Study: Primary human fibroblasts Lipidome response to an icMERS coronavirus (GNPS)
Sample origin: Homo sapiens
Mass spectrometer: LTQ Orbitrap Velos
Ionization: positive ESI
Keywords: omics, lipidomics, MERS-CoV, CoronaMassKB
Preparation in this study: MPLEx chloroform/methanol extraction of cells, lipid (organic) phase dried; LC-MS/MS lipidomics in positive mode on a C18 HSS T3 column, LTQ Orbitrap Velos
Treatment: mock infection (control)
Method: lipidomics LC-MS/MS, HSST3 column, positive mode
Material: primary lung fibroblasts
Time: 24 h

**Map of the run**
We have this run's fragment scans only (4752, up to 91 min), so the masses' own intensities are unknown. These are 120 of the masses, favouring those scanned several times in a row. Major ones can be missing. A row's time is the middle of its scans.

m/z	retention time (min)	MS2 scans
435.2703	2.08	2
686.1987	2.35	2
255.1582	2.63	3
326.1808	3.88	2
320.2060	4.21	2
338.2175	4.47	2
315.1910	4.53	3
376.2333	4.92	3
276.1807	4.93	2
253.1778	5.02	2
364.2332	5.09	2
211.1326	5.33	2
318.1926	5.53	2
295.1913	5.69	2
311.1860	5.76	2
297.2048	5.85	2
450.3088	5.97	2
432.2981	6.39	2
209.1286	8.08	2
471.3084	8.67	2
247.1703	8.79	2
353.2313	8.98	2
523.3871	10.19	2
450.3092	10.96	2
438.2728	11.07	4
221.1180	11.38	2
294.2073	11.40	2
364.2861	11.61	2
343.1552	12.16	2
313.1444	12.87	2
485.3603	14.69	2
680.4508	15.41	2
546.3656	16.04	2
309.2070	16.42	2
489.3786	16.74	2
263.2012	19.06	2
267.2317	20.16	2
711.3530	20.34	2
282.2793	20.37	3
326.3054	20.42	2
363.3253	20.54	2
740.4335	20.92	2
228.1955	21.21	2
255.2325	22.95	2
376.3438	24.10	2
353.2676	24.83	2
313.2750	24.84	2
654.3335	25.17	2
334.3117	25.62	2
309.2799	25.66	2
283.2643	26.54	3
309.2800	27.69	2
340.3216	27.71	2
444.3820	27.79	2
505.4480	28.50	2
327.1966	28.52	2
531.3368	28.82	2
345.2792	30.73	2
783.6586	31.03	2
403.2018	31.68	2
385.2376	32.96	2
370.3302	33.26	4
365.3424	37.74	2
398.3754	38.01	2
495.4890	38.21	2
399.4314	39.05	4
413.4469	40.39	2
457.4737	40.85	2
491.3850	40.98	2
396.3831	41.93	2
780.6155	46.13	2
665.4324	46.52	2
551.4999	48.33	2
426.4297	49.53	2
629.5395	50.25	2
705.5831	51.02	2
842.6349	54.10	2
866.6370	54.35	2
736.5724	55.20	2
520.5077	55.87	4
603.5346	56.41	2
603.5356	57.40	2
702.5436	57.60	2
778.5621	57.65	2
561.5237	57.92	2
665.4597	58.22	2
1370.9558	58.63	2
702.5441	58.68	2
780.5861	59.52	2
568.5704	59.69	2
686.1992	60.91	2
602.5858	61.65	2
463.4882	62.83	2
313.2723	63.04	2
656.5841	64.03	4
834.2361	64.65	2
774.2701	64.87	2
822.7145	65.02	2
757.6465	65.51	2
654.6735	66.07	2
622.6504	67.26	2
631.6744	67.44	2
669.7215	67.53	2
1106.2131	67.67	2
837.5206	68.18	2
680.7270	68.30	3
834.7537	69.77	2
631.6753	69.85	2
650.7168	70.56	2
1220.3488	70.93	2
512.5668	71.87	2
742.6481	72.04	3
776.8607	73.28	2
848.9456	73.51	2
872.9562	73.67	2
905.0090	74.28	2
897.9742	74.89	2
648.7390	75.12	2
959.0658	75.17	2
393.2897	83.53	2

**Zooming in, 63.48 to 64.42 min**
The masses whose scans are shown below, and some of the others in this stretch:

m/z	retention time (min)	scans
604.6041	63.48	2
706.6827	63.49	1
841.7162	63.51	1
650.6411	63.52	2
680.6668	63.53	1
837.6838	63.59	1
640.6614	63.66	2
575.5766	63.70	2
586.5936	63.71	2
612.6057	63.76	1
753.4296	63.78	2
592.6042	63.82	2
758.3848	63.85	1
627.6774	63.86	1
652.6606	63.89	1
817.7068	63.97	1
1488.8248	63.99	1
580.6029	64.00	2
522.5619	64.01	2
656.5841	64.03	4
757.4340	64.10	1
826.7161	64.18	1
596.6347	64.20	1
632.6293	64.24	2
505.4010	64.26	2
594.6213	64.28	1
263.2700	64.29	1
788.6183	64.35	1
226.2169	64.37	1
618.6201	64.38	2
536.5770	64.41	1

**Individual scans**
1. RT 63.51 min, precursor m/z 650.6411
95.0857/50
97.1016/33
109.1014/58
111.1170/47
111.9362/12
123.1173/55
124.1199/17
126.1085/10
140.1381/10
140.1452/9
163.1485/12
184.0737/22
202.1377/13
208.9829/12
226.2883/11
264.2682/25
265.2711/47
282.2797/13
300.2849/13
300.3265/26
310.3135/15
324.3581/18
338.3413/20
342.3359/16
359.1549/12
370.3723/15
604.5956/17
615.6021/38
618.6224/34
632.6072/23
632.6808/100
Losses from the precursor: H2O + NH3 to 615.6021, C2H6O to 604.5956. Composition C42H84NO3+; not identified further. This scan alone may not settle the call.

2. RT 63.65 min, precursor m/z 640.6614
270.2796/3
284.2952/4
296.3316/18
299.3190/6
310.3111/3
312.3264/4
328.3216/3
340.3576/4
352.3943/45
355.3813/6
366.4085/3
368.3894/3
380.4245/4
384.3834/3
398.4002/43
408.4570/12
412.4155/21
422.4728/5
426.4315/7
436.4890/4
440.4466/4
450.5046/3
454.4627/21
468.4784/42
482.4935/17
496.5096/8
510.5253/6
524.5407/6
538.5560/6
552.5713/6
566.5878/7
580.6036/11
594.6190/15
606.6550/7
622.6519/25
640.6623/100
Losses from the precursor: H2O to 622.6519, C2H6O to 594.6190. Best ion formula, uncertain: C41H86NO3+.

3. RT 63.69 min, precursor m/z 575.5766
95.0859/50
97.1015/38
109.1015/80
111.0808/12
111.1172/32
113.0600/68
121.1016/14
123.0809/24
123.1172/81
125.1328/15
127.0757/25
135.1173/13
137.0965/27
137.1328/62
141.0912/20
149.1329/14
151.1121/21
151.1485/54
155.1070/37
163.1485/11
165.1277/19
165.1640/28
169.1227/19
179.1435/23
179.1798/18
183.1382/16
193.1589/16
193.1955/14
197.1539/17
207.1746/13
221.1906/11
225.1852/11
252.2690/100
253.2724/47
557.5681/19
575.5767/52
Losses from the precursor: H2O to 557.5681. Best ion formula, uncertain: C39H75O2+.

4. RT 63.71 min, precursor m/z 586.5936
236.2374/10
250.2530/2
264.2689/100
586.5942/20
C40H76NO+; most likely C40H79NO3 as [M+H-2H2O]+. No structure assigned. Class: Sphingolipids.

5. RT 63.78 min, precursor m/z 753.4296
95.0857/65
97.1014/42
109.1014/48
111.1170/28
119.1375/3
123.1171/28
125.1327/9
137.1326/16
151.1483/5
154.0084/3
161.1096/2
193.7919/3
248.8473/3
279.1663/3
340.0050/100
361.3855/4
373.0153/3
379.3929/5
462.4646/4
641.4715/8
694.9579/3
Fragments with one fitting formula: 123.1171 C9H15+, 111.1170 C8H15+, 109.1014 C8H13+, 97.1014 C7H13+, 95.0857 C7H11+.

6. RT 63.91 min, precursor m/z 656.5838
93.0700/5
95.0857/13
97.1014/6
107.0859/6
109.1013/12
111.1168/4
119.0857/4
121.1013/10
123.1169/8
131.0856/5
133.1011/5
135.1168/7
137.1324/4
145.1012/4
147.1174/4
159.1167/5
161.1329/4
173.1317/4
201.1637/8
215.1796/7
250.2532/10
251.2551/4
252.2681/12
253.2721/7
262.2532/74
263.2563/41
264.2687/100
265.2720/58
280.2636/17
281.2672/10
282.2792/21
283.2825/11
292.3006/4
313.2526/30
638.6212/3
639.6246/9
Composition C39H78NO6+; not identified further. Class: Glycerolipids. This scan alone may not settle the call.

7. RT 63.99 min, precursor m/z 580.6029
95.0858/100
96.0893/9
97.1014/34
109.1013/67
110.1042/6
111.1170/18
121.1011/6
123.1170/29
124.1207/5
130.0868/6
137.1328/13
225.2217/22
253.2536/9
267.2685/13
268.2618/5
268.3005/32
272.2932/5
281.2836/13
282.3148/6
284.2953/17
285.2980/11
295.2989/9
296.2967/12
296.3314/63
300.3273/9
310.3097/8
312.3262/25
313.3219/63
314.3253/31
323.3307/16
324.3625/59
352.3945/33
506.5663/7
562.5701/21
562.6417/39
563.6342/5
C38H78NO2+; most likely C38H77NO2 as [M+H]+. No structure assigned. This scan alone may not settle the call.

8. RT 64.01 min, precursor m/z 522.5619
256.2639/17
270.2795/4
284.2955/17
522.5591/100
Tentatively N-heptadecyloctadecanamide, CCCCCCCCCCCCCCCCCNC(=O)CCCCCCCCCCCCCCCCC or a related isomer (C35H71NO, [M+H]+).
Candidates for C35H71NO [M+H]+, with the chance of each: 0.23 N-heptadecyloctadecanamide, CCCCCCCCCCCCCCCCCNC(=O)CCCCCCCCCCCCCCCCC | 0.13 CCCCCCCCCCCCCCCCCCCNC(=O)CCCCCCCCCCCCCCC (in silico) | 0.03 N-octadecylheptadecanamide, CCCCCCCCCCCCCCCCCCNC(=O)CCCCCCCCCCCCCCCC | 0.61 not listed

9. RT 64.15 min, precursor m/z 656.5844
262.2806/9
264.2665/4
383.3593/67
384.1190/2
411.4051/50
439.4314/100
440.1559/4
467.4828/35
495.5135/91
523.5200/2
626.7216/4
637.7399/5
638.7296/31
Composition C39H78NO6+; not identified further. This scan alone may not settle the call.

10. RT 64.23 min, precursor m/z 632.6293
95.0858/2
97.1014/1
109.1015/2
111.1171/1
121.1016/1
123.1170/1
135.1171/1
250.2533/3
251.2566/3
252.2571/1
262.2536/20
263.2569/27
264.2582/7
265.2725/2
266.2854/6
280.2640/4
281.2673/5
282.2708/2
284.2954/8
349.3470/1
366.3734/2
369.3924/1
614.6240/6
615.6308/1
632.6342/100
Fragments with one fitting formula: 109.1015 C8H13+, 97.1014 C7H13+, 95.0858 C7H11+.

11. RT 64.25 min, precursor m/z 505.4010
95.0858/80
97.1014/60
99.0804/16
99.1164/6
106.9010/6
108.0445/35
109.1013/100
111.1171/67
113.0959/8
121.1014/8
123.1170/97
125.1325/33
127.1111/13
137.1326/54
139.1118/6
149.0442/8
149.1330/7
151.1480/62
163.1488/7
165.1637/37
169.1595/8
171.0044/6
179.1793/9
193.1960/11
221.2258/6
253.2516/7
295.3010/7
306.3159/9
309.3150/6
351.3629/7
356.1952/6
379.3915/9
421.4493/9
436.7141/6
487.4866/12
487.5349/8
Fragments with one fitting formula: 123.1170 C9H15+, 111.1171 C8H15+, 109.1013 C8H13+, 97.1014 C7H13+, 95.0858 C7H11+. Tentative formulas, best first: C30H53N2O4+ 0.28.

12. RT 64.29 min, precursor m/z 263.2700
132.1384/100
Best ion formula, uncertain: C14H35N2O2+.

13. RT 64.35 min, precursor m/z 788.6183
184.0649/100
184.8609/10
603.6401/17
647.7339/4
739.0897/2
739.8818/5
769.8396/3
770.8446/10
Best ion formula, uncertain: C44H87NO8P+. This scan alone may not settle the call.

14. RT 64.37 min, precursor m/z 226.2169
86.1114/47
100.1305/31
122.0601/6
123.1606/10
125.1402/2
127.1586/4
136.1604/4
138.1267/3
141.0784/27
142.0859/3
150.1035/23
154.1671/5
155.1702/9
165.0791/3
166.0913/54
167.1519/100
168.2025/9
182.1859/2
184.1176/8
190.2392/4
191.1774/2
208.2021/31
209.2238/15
Best ion formula, uncertain: C14H28NO+. This scan alone may not settle the call. Much of the strong signal is not assigned to this ion.

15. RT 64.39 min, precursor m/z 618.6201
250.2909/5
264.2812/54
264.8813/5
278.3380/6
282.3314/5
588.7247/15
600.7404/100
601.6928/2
Reads as inorganic or metal-containing ion.

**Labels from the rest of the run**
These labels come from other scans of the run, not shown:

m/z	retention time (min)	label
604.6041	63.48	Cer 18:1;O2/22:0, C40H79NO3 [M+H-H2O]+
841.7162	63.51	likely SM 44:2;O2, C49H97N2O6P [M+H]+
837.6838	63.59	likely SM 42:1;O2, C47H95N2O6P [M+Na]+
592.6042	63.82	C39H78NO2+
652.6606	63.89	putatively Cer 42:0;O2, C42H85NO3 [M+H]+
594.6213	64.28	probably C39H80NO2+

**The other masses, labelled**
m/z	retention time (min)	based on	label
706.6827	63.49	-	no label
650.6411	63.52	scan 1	probably C42H84NO3+
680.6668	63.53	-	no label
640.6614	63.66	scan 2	tentatively C41H86NO3+
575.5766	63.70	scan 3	tentatively C39H75O2+
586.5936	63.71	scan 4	probably C40H79NO3 [M+H-2H2O]+
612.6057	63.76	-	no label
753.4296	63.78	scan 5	no label
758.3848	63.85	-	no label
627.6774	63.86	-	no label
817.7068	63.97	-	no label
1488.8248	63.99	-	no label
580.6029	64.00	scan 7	probably C38H77NO2 [M+H]+
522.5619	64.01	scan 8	tentatively N-heptadecyloctadecanamide or an isomer, C35H71NO [M+H]+, usually a lab contaminant
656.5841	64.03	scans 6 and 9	probably C39H78NO6+
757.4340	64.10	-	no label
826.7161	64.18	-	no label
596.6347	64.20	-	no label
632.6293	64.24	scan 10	no label
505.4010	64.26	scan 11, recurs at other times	no label (perhaps background, or a peak's tail)
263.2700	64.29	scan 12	tentatively C14H35N2O2+
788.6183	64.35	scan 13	tentatively C44H87NO8P+
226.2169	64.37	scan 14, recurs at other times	tentatively C14H28NO+ (the spectrum may be mixed) (perhaps background, or a peak's tail)
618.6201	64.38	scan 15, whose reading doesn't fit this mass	no label
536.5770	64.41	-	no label